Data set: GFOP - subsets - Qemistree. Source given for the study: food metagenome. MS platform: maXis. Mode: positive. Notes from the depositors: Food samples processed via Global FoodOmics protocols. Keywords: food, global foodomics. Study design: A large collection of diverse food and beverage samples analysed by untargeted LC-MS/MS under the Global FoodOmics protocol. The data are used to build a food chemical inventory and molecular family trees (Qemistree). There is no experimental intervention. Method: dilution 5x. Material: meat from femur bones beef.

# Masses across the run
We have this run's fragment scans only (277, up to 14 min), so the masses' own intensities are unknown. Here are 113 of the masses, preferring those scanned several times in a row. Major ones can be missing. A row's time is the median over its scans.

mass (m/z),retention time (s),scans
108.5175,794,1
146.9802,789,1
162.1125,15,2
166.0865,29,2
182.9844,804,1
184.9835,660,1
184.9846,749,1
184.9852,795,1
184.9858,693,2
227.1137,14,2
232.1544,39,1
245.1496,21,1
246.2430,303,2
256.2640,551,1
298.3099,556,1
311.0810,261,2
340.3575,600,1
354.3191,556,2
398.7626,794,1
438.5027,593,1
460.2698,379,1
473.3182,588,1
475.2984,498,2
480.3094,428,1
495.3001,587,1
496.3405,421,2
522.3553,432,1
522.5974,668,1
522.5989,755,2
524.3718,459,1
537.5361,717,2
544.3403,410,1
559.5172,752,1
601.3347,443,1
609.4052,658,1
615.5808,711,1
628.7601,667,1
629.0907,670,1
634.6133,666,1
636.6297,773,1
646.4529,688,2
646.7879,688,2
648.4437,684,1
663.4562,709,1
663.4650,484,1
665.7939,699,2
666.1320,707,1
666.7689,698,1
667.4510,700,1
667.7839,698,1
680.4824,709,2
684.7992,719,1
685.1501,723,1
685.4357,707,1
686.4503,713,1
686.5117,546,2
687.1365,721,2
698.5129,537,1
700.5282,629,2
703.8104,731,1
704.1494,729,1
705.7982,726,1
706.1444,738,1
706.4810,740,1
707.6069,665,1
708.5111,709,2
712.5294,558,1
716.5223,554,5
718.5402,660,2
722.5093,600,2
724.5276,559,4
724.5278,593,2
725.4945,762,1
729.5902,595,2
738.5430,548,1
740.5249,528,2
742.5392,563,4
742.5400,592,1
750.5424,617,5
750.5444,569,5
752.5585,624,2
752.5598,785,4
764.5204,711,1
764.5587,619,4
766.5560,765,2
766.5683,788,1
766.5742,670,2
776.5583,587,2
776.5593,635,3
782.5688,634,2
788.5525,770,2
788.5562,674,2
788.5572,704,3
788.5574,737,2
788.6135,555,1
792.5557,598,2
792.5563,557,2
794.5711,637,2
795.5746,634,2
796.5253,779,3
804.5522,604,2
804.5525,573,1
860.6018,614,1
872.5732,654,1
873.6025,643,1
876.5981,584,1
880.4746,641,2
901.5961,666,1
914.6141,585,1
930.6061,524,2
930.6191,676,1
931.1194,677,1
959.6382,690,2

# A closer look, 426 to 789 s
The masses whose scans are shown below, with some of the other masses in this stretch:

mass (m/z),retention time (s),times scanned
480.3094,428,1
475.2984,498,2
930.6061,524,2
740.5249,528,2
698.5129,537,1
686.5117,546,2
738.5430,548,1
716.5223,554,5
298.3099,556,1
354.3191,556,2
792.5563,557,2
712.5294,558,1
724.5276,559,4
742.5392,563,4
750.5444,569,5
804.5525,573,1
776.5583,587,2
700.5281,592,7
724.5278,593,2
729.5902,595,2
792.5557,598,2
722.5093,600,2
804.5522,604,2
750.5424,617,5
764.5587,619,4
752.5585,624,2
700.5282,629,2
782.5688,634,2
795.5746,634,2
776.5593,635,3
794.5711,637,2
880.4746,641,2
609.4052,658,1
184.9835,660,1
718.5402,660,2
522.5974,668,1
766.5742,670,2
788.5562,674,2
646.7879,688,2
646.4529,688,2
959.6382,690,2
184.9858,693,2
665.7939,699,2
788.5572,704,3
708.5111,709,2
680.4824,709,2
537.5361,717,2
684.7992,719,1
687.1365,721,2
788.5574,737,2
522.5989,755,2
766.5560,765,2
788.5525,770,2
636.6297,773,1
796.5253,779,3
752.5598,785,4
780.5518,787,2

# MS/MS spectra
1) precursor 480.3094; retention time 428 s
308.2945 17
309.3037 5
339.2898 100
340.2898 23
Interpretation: C23H47NO7P+; most likely C23H46NO7P as [M+H]+. No structure assigned. Class: Glycerophospholipids.
Fragment ions: m/z 339.2898 C21H39O3+ loss of C2H8NO4P; m/z 308.2945 C20H38NO+ loss of C3H9O6P

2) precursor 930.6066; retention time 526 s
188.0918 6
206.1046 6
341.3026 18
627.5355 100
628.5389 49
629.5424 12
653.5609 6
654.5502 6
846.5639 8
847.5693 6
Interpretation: The ion is C49H89NO13P+. Class: Glycerophospholipids.
Fragment ions: m/z 847.5693 C45H84O12P+ loss of C4H5NO; m/z 846.5639 C48H81NO9P+; m/z 653.5609 C40H78O4P+; m/z 627.5355 C41H71O4+; m/z 188.0918 C8H14NO4+

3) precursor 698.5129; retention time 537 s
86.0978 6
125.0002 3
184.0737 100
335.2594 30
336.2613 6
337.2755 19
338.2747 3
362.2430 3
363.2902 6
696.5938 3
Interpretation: The ion is C39H73NO7P+. Class: Glycerophospholipids.
Fragment ions: m/z 363.2902 C23H39O3+; m/z 337.2755 C21H37O3+; m/z 335.2594 C21H35O3+

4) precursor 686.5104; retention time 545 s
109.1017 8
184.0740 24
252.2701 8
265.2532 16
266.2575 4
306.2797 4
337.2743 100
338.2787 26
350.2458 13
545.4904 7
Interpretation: The ion is C38H73NO7P+. Class: Glycerophospholipids.
Fragment ions: m/z 350.2458 C17H37NO4P+; m/z 337.2743 C21H37O3+; m/z 306.2797 C20H36NO+; m/z 265.2532 C18H33O+; m/z 252.2701 C17H34N+; m/z 109.1017 C8H13+

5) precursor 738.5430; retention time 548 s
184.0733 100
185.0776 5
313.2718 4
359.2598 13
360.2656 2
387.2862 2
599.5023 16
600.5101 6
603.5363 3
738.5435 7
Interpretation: Lipid: PC O-34:5 (C42H76NO7P, [M+H]+).
Fragment ions: m/z 738.5435 precursor; m/z 600.5101 C35H71NO4P+ loss of C7H6O3; m/z 599.5023 C39H67O4+ loss of C3H10NO3P; m/z 359.2598 C23H35O3+

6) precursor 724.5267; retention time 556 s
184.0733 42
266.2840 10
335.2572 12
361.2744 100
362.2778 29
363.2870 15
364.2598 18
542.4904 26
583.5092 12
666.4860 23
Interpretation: The ion is C41H75NO7P+. Class: Glycerophospholipids.
Fragment ions: m/z 666.4860 C38H69NO6P+ loss of C3H6O; m/z 583.5092 C39H67O3+ loss of C2H8NO4P; m/z 364.2598 C18H39NO4P+; m/z 361.2744 C23H37O3+; m/z 335.2572 C21H35O3+; m/z 266.2840 C18H36N+

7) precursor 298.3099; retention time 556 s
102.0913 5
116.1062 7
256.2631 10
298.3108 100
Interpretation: C19H40NO+; most likely C19H39NO as [M+H]+. No structure assigned. Class: Fatty Acyls.
Fragment ions: m/z 298.3108 precursor; m/z 256.2631 C16H34NO+ loss of C3H6; m/z 116.1062 C6H14NO+ loss of C13H26; m/z 102.0913 C5H12NO+ loss of C14H28

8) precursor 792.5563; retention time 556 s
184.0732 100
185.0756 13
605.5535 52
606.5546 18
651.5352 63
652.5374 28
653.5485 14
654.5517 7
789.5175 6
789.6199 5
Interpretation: The ion is C45H79NO8P+. Class: Glycerophospholipids.
Fragment ions: m/z 653.5485 C43H73O4+ loss of C2H6NO4P; m/z 651.5352 C43H71O4+ loss of C2H8NO4P

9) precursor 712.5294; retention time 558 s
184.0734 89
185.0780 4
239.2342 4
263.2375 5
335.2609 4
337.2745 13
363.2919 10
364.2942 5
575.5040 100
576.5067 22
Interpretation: Level 3: PC O-32:4 | C40H74NO7P | [M+H]+.
Fragment ions: m/z 575.5040 C37H67O4+ loss of C3H8NO3P; m/z 337.2745 C21H37O3+; m/z 263.2375 C18H31O+

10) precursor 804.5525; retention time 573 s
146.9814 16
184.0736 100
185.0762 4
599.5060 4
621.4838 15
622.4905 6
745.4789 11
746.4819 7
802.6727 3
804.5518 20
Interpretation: Lipid PC 38:7 (C46H78NO8P, [M+H]+); chains and positions are not fixed.
Fragment ions: m/z 804.5518 precursor; m/z 745.4789 C43H70O8P+ loss of C3H9N; m/z 621.4838 C34H70O7P+ loss of C12H9NO

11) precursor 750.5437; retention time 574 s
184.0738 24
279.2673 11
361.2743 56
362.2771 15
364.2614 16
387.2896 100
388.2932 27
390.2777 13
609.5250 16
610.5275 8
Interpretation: The ion is C43H77NO7P+. Class: Glycerophospholipids.
Fragment ions: m/z 609.5250 C41H69O3+ loss of C2H8NO4P; m/z 387.2896 C25H39O3+; m/z 364.2614 C18H39NO4P+; m/z 361.2743 C23H37O3+; m/z 279.2673 C19H35O+

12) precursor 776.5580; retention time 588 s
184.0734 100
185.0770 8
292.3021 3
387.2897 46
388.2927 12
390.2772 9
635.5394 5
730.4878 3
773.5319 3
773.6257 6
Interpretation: The ion is C45H79NO7P+. Class: Glycerophospholipids.
Fragment ions: m/z 635.5394 C43H71O3+ loss of C2H8NO4P; m/z 390.2772 C20H41NO4P+; m/z 387.2897 C25H39O3+

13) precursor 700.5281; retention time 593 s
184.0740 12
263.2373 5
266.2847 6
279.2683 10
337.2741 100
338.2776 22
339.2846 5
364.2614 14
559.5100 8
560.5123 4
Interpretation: The ion is C39H75NO7P+. Class: Glycerophospholipids.
Fragment ions: m/z 559.5100 C37H67O3+ loss of C2H8NO4P; m/z 364.2614 C18H39NO4P+; m/z 337.2741 C21H37O3+; m/z 279.2683 C19H35O+; m/z 266.2847 C18H36N+; m/z 263.2373 C18H31O+

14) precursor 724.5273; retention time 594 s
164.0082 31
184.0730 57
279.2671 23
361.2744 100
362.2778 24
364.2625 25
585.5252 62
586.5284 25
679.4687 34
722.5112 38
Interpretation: The ion is C41H75NO7P+. Class: Glycerophospholipids.
Fragment ions: m/z 679.4687 C39H68O7P+ loss of C2H7N; m/z 585.5252 C39H69O3+ loss of C2H6NO4P; m/z 361.2744 C23H37O3+; m/z 279.2671 C19H35O+

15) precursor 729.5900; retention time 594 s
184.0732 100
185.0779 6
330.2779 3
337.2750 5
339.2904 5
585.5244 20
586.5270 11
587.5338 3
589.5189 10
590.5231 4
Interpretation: Level 3: SM 36:2;O2 | C41H81N2O6P | [M+H]+.
Fragment ions: m/z 585.5244 C39H69O3+; m/z 339.2904 C21H39O3+; m/z 337.2750 C21H37O3+

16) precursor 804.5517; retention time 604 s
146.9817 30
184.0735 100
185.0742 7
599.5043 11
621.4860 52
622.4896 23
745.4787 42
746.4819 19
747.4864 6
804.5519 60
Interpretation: The ion is C44H80NNaO8P+. Class: Glycerophospholipids.
Fragment ions: m/z 804.5519 precursor; m/z 745.4787 C41H71NaO8P+ loss of C3H9N; m/z 146.9817 C2H5NaO4P+

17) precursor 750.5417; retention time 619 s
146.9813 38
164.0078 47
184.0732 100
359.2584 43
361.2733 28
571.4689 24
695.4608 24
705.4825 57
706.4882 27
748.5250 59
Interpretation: The ion is C41H78NNaO7P+. Class: Glycerophospholipids. Another ion of the same compound would help confirm this.
Fragment ions: m/z 705.4825 C39H71NaO7P+ loss of C2H7N; m/z 571.4689 C35H64NaO4+ loss of C6H14NO3P; m/z 359.2584 C23H35O3+; m/z 164.0078 C2H8NNaO4P+; m/z 146.9813 C2H5NaO4P+

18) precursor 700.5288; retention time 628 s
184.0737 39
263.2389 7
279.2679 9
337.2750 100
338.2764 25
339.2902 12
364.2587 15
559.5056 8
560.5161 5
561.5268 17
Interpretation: The ion is C39H75NO7P+. Class: Glycerophospholipids.
Fragment ions: m/z 561.5268 C37H69O3+ loss of C2H6NO4P; m/z 560.5161 C33H71NO3P+ loss of C6H4O4; m/z 339.2902 C21H39O3+; m/z 337.2750 C21H37O3+; m/z 279.2679 C19H35O+

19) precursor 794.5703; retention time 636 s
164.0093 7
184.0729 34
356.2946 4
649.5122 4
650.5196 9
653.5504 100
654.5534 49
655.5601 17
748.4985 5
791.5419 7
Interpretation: The ion is C45H81NO8P+. Class: Glycerophospholipids.
Fragment ions: m/z 653.5504 C43H73O4+ loss of C2H8NO4P; m/z 356.2946 C24H38NO+

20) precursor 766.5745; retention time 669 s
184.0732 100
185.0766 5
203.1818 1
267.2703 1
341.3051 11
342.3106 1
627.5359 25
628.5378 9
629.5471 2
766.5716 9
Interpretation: Lipid: PC O-36:5 (C44H80NO7P, [M+H]+).
Fragment ions: m/z 766.5716 precursor; m/z 627.5359 C41H71O4+ loss of C3H10NO3P; m/z 341.3051 C21H41O3+

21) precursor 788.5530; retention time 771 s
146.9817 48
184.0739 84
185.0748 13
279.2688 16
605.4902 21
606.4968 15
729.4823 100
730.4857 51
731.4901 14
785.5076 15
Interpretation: Best ion formula, uncertain: C44H80NNaO7P+. Class: Glycerophospholipids.
Fragment ions: m/z 729.4823 C41H71NaO7P+ loss of C3H9N; m/z 606.4968 C35H70NNaO3P+ loss of C9H10O4; m/z 279.2688 C19H35O+; m/z 146.9817 C2H5NaO4P+

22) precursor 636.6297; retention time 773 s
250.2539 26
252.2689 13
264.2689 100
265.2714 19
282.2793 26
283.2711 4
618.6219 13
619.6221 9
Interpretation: Level 3: Cer 18:1;O2/23:0 | C41H81NO3 | [M+H]+.
Fragment ions: m/z 618.6219 C41H80NO2+ loss of H2O; m/z 282.2793 C18H36NO+; m/z 264.2689 C18H34N+; m/z 252.2689 C17H34N+; m/z 250.2539 C17H32N+

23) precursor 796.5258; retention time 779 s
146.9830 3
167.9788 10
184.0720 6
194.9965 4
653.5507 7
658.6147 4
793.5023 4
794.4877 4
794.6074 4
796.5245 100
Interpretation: Best ion formula, uncertain: C42H80KNO8P+. Another ion of the same compound would help confirm this.

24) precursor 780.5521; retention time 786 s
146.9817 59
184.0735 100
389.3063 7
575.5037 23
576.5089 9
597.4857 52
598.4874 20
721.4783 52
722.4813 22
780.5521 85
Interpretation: Best ion formula, uncertain: C42H80NNaO8P+. Class: Glycerophospholipids.
Fragment ions: m/z 780.5521 precursor; m/z 721.4783 C39H71NaO8P+ loss of C3H9N; m/z 389.3063 C25H41O3+; m/z 146.9817 C2H5NaO4P+

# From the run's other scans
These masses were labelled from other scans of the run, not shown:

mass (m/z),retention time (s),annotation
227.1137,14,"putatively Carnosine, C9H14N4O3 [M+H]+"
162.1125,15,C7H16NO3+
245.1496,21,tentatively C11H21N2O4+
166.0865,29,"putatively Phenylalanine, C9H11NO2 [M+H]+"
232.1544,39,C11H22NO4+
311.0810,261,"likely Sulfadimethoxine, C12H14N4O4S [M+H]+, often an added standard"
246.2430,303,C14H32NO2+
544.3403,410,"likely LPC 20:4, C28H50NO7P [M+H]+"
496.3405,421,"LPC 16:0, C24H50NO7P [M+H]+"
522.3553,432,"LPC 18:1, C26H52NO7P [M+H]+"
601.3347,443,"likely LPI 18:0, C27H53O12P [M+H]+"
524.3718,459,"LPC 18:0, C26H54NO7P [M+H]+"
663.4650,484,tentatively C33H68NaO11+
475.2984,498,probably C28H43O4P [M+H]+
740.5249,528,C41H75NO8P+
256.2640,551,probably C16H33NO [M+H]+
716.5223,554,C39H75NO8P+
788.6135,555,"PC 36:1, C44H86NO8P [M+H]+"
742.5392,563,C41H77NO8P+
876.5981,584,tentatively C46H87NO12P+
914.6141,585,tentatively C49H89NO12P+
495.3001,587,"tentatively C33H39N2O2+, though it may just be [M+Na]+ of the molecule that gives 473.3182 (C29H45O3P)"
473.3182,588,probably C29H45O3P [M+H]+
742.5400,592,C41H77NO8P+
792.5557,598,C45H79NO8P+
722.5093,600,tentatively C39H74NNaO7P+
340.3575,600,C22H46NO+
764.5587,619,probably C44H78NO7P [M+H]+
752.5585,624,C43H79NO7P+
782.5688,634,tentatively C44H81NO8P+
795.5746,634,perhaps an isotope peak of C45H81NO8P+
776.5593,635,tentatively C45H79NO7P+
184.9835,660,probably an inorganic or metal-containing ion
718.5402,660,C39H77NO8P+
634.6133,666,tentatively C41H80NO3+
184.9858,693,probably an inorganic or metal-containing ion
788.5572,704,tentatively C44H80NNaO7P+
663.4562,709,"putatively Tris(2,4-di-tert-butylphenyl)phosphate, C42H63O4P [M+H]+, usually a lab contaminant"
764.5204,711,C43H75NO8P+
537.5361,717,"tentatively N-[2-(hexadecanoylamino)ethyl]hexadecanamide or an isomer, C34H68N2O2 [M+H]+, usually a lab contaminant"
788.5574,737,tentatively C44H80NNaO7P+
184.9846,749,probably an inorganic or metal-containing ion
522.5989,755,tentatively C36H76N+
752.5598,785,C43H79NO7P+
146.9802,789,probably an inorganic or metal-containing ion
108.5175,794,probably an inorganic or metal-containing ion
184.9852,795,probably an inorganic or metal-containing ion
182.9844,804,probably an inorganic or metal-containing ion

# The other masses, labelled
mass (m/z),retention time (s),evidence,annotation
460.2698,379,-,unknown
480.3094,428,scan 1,probably C23H46NO7P [M+H]+
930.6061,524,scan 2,C49H89NO13P+
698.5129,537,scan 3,C39H73NO7P+
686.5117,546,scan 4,C38H73NO7P+
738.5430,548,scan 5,"PC O-34:5, C42H76NO7P [M+H]+"
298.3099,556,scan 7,probably C19H39NO [M+H]+
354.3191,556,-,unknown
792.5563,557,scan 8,C45H79NO8P+
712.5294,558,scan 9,"PC O-32:4, C40H74NO7P [M+H]+"
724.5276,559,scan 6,C41H75NO7P+
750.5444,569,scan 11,C43H77NO7P+
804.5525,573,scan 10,"PC 38:7, C46H78NO8P [M+H]+"
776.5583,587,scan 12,C45H79NO7P+
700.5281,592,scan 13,C39H75NO7P+
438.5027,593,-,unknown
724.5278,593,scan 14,C41H75NO7P+
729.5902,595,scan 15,"SM 36:2;O2, C41H81N2O6P [M+H]+"
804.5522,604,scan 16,C44H80NNaO8P+
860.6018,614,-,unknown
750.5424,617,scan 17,probably C41H78NNaO7P+
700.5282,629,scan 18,C39H75NO7P+
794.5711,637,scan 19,C45H81NO8P+
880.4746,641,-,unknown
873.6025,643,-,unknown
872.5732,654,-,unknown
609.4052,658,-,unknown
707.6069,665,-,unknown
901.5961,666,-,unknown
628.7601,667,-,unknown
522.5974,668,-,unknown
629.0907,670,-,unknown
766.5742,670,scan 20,"PC O-36:5, C44H80NO7P [M+H]+"
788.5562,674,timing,probably [M+Na]+ of the molecule that gives 766.5742 (PC O-36:5)
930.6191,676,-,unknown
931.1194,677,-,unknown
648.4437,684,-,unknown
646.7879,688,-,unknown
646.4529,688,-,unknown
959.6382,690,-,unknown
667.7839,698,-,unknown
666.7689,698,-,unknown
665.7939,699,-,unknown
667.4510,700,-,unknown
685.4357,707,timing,"probably [M+Na]+ of the molecule that gives 663.4562 (putatively Tris(2,4-di-tert-butylphenyl)phosphate), usually a lab contaminant"
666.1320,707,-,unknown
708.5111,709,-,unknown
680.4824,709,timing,"probably [M+NH4]+ of the molecule that gives 663.4562 (putatively Tris(2,4-di-tert-butylphenyl)phosphate), usually a lab contaminant"
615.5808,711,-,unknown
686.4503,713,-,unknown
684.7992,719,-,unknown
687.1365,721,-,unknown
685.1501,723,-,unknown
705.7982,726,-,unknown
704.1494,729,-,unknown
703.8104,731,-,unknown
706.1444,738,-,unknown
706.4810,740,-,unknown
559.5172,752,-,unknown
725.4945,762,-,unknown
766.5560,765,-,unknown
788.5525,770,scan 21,tentatively C44H80NNaO7P+
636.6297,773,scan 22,"Cer 18:1;O2/23:0, C41H81NO3 [M+H]+"
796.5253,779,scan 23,tentatively C42H80KNO8P+
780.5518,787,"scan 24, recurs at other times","tentatively C42H80NNaO8P+ (perhaps background, or a peak's tail)"
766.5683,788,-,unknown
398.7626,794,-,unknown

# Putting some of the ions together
- At 670 s, 2 masses probably come from one molecule, PC O-36:5 (C44H80NO7P): 766.5742 [M+H]+ and 788.5562 [M+Na]+.
- At 709 s, 3 masses probably come from one molecule, putatively Tris(2,4-di-tert-butylphenyl)phosphate (C42H63O4P), usually a lab contaminant: 663.4562 [M+H]+, 685.4357 [M+Na]+ and 680.4824 [M+NH4]+.